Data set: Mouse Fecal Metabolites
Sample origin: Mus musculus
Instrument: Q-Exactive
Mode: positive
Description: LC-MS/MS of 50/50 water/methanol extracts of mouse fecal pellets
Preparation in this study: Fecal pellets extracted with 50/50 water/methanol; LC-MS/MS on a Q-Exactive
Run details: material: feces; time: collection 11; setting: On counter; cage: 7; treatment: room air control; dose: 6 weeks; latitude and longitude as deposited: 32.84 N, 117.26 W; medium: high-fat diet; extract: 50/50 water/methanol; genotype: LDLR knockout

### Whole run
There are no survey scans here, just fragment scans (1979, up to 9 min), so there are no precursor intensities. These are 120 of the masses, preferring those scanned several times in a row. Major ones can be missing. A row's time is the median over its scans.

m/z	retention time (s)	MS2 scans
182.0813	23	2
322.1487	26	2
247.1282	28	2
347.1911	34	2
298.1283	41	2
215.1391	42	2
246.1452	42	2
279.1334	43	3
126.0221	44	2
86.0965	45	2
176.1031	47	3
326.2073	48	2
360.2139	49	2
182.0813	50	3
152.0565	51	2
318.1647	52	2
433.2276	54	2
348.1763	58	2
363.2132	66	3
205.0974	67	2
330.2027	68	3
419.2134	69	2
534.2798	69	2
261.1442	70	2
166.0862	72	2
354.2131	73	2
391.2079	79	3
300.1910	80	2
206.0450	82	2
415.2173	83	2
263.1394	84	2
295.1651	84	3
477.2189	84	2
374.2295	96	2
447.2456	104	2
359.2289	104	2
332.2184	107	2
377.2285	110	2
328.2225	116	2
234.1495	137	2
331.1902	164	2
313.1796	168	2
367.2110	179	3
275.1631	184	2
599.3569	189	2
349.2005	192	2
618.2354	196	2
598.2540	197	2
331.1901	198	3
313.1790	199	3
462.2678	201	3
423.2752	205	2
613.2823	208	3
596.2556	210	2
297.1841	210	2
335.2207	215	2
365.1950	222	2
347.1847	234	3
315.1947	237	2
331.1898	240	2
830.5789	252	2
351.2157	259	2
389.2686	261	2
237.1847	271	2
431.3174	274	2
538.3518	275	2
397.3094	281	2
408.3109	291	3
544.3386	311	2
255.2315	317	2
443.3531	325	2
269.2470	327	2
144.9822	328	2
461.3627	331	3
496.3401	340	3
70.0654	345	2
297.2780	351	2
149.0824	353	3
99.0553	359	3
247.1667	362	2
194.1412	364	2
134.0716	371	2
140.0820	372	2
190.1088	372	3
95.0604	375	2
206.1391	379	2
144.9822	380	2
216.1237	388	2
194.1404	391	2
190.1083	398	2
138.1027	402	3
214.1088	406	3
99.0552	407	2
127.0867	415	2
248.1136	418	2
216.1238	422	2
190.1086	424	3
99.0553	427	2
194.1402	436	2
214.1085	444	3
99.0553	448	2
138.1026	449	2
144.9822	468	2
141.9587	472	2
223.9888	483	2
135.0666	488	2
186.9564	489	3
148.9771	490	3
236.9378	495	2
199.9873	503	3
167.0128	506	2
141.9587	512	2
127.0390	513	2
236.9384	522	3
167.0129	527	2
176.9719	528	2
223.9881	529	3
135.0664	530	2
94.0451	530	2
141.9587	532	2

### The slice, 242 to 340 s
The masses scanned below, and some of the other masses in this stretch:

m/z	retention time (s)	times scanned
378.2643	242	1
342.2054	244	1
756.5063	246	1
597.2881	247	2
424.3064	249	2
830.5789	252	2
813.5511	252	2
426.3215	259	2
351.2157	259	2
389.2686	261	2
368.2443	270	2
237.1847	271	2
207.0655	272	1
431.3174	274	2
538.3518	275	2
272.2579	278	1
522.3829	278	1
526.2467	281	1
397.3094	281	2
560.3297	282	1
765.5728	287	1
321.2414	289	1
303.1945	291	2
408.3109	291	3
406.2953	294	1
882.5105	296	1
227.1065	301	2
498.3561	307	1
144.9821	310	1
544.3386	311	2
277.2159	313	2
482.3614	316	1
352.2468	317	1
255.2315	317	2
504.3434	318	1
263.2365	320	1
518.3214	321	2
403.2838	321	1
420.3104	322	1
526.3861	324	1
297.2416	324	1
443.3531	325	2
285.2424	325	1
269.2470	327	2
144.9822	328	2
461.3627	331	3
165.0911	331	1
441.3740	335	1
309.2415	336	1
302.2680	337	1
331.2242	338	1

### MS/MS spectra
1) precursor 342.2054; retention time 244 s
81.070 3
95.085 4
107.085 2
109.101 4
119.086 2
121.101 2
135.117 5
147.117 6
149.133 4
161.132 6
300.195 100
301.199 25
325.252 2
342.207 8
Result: Composition C21H28NO3+; not identified further.
Assigned peaks: 135.117 C10H15+; 147.117 C11H15+; 161.132 C12H17+; 300.195 C19H26NO2+ loss of C2H2O; 342.207 precursor

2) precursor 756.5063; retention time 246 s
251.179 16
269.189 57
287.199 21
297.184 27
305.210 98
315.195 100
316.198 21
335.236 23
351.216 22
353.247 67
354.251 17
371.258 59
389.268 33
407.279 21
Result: Unknown.

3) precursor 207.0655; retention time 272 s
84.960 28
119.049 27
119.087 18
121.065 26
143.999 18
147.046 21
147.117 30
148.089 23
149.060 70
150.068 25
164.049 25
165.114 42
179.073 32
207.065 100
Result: Ion formula probably C11H11O4+.

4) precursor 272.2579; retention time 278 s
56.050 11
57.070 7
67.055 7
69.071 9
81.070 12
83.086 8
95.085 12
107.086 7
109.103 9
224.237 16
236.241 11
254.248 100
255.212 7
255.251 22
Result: A weak lead: SPB 16:1;O2, C16H33NO2, [M+H]+.
Assigned peaks: 56.050 C3H6N+; 57.070 C4H9+; 67.055 C5H7+; 69.071 C5H9+; 81.070 C6H9+; 83.086 C6H11+; 95.085 C7H11+; 107.086 C8H11+; 224.237 C15H30N+ loss of CH4O2; 254.248 C16H32NO+ loss of H2O

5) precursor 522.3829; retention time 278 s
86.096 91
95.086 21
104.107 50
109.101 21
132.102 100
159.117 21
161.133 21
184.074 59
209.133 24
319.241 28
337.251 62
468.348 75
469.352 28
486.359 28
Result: Fragments with one fitting formula: 161.133 C12H17+, 159.117 C12H15+, 109.101 C8H13+, 104.107 C5H14NO+, 95.086 C7H11+, 86.096 C5H12N+. Often a marker: 104.107 (choline); isomers are possible.

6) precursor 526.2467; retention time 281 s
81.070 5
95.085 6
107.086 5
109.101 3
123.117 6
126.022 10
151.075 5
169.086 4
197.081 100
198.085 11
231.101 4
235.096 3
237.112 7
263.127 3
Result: Fragments with one fitting formula: 123.117 C9H15+, 95.085 C7H11+, 81.070 C6H9+.

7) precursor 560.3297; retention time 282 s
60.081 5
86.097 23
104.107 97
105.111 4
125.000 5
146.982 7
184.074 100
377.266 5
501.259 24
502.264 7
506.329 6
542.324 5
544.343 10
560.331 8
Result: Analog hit: LPC 14:0 | [M+Na]+ | delta +70.0419 | +C4H6O. That gives C26H52NO8P ([M+Na]+). The link is tentative.
Assigned peaks: 60.081 C3H10N+; 86.097 C5H12N+; 104.107 C5H14NO+; 146.982 C2H5NaO4P+; 501.259 C23H43NaO8P+ loss of C3H9N; 560.331 precursor

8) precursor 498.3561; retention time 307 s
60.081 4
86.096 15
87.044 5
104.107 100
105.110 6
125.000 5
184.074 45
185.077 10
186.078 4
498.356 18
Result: Fragments with one fitting formula: 104.107 C5H14NO+, 86.096 C5H12N+. Often a marker: 104.107 (choline); isomers are possible.

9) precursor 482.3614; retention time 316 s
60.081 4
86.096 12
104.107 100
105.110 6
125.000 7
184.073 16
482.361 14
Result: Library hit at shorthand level: LPC O-16:0 | C24H52NO6P | [M+H]+.
Assigned peaks: 60.081 C3H10N+; 86.096 C5H12N+; 104.107 C5H14NO+; 125.000 C2H6O4P+; 184.073 C5H15NO4P+; 482.361 precursor

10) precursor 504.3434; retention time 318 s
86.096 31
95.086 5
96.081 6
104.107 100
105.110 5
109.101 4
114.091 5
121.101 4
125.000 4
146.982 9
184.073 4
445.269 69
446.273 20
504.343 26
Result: Appears at about the same time as scan 9, and together they fit one molecule, C24H52NO6P, as [M+H]+ there and [M+Na]+ here. A weak lead: LPC O-16:0, C24H52NO6P, [M+Na]+.
Assigned peaks: 86.096 C5H12N+; 95.086 C7H11+; 96.081 C6H10N+; 104.107 C5H14NO+; 114.091 C6H12NO+; 121.101 C9H13+; 146.982 C2H5NaO4P+; 445.269 C21H43NaO6P+ loss of C3H9N; 504.343 precursor

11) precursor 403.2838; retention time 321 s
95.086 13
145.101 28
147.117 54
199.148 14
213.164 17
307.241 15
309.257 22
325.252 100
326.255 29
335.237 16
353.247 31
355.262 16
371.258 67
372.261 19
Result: Composition C25H39O4+; not identified further. Class: Steroids and steroid derivatives.
Assigned peaks: 95.086 C7H11+; 145.101 C11H13+; 147.117 C11H15+; 199.148 C15H19+; 213.164 C16H21+; 307.241 C23H31+; 309.257 C23H33+ loss of C2H6O4; 325.252 C23H33O+ loss of C2H6O3; 335.237 C24H31O+; 353.247 C24H33O2+; 355.262 C24H35O2+ loss of CH4O2; 371.258 C24H35O3+ loss of CH4O

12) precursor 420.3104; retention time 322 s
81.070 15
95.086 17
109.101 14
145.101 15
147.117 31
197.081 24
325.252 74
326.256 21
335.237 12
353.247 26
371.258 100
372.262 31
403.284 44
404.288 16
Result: Ion C25H42NO4+, likely [M+NH4]+ of C25H38O4; structure open.
Candidates for C25H38O4 [M+NH4]+, with the chance of each: COC(=O)CCC(C)C1CCC2C3CCC4CC(=O)CCC4(C)C3CC(=O)C12C 11%; Methyl 3,6-dioxo-5beta-cholan-24-oate, COC(=O)CCC(C)C1CCC2C3CC(=O)C4CC(=O)CCC4(C)C3CCC12C 4%; not listed 85%
Assigned peaks: 81.070 C6H9+; 95.086 C7H11+; 109.101 C8H13+; 145.101 C11H13+; 147.117 C11H15+; 197.081 C10H13O4+; 325.252 C23H33O+; 335.237 C24H31O+; 353.247 C24H33O2+; 371.258 C24H35O3+; 403.284 C25H39O4+ loss of NH3

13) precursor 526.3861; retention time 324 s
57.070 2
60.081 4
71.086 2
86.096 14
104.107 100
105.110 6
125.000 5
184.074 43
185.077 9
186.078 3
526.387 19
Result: Composition C26H57NO7P+; not identified further. Class: Glycerophospholipids.
Assigned peaks: 60.081 C3H10N+; 86.096 C5H12N+; 104.107 C5H14NO+; 125.000 C2H6O4P+; 184.074 C5H15NO4P+; 526.387 precursor

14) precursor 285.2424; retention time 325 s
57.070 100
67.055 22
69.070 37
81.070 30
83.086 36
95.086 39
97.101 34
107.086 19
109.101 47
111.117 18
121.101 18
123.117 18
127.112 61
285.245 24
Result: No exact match. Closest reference: FA 18:1;O2 ([M+H-H2O]+ 297.2424), shifted by -12.0000 (-C). Ion formula C17H33O3+. The scaffold is a hypothesis.
Assigned peaks: 57.070 C4H9+; 67.055 C5H7+; 69.070 C5H9+; 81.070 C6H9+; 83.086 C6H11+; 95.086 C7H11+; 97.101 C7H13+; 107.086 C8H11+; 109.101 C8H13+; 111.117 C8H15+; 121.101 C9H13+; 123.117 C9H15+; 127.112 C8H15O+; 285.245 precursor

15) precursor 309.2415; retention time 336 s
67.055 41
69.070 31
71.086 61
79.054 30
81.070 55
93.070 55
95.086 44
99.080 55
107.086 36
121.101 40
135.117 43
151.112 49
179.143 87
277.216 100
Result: A weak lead: FA 18:3;O methyl ester, C19H32O3, [M+H]+.
Assigned peaks: 67.055 C5H7+; 69.070 C5H9+; 71.086 C5H11+; 79.054 C6H7+; 81.070 C6H9+; 93.070 C7H9+; 95.086 C7H11+; 99.080 C6H11O+; 107.086 C8H11+; 121.101 C9H13+; 135.117 C10H15+; 151.112 C10H15O+; 179.143 C12H19O+; 277.216 C18H29O2+ loss of CH4O

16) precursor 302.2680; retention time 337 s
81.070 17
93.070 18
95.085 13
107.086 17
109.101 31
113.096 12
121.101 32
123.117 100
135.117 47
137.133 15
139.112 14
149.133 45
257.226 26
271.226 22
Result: Ion formula probably C17H36NO3+.
Assigned peaks: 81.070 C6H9+; 93.070 C7H9+; 95.085 C7H11+; 107.086 C8H11+; 109.101 C8H13+; 113.096 C7H13O+; 121.101 C9H13+; 123.117 C9H15+; 135.117 C10H15+; 137.133 C10H17+; 139.112 C9H15O+; 149.133 C11H17+; 271.226 C16H31O3+ loss of CH5N

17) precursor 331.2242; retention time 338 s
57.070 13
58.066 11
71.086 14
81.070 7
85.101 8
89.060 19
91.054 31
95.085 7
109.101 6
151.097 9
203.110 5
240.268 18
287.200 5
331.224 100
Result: Elutes with scan 15, and together they fit one molecule, C19H32O3, as [M+H]+ there and [M+Na]+ here. The ion is then C19H32NaO3+.
Candidates for C19H32O3 [M+Na]+, with the chance of each: 1-oxacycloicos-17-ene-2,20-dione, O=C1CC=CCCCCCCCCCCCCCCC(=O)O1 8%; Chaetomellic Acid A Anhydride, CCCCCCCCCCCCCCC1=C(C)C(=O)OC1=O 4%; not listed 88%
Assigned peaks: 57.070 C4H9+; 71.086 C5H11+; 81.070 C6H9+; 85.101 C6H13+; 91.054 C7H7+; 95.085 C7H11+; 109.101 C8H13+; 331.224 precursor

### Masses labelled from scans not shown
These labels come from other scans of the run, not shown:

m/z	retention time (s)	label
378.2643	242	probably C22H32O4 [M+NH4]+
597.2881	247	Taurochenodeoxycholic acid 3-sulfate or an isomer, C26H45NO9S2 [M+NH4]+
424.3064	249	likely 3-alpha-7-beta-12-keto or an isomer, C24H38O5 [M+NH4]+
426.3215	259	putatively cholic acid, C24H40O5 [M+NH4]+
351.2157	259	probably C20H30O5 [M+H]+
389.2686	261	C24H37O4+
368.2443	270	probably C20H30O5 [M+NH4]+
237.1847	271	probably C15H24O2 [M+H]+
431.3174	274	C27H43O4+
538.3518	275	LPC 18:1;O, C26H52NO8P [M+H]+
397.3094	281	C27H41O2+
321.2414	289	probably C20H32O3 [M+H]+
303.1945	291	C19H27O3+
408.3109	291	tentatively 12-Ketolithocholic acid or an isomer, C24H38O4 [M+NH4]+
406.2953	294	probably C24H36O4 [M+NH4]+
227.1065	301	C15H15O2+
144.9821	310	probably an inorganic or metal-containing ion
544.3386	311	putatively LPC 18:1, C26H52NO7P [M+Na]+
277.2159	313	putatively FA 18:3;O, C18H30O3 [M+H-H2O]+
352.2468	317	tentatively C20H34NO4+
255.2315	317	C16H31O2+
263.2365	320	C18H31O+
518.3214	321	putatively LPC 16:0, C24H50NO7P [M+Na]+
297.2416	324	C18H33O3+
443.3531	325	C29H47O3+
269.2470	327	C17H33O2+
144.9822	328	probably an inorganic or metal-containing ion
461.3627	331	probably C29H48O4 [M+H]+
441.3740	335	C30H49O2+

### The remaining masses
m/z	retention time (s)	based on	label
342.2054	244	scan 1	C21H28NO3+
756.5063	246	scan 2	not assigned
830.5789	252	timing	probably [2M+NH4]+ of the molecule that gives 424.3064 (likely 3-alpha-7-beta-12-keto or an isomer)
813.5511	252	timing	probably [2M+H]+ of the molecule that gives 424.3064 (likely 3-alpha-7-beta-12-keto or an isomer)
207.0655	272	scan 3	tentatively C11H11O4+
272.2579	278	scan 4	tentatively SPB 16:1;O2, C16H33NO2 [M+H]+
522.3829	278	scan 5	not assigned
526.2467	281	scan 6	not assigned
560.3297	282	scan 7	probably C26H52NO8P [M+Na]+
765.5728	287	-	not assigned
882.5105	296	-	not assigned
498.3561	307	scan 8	not assigned
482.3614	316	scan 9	putatively LPC O-16:0, C24H52NO6P [M+H]+
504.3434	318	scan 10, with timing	probably [M+Na]+ of the molecule that gives 482.3614 (putatively LPC O-16:0)
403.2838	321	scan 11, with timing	probably [M+H]+ of the molecule that gives 420.3104 (C25H38O4)
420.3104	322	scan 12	probably C25H38O4 [M+NH4]+
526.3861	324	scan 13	C26H57NO7P+
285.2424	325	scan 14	C17H33O3+
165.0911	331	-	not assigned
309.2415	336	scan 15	tentatively FA 18:3;O methyl ester, C19H32O3 [M+H]+
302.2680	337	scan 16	tentatively C17H36NO3+
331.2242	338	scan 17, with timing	probably [M+Na]+ of the molecule that gives 309.2415 (tentatively FA 18:3;O methyl ester)

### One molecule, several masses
- At 249 s, 3 masses probably come from one molecule, likely 3-alpha-7-beta-12-keto or an isomer (C24H38O5): 424.3064 [M+NH4]+, 813.5511 [2M+H]+ and 830.5789 [2M+NH4]+.
- At 316 s, 2 masses probably come from one molecule, putatively LPC O-16:0 (C24H52NO6P): 482.3614 [M+H]+ and 504.3434 [M+Na]+.
- At 322 s, 2 masses probably come from one molecule, C25H38O4: 420.3104 [M+NH4]+ and 403.2838 [M+H]+.
- At 336 s, 2 masses probably come from one molecule, tentatively FA 18:3;O methyl ester (C19H32O3): 309.2415 [M+H]+ and 331.2242 [M+Na]+.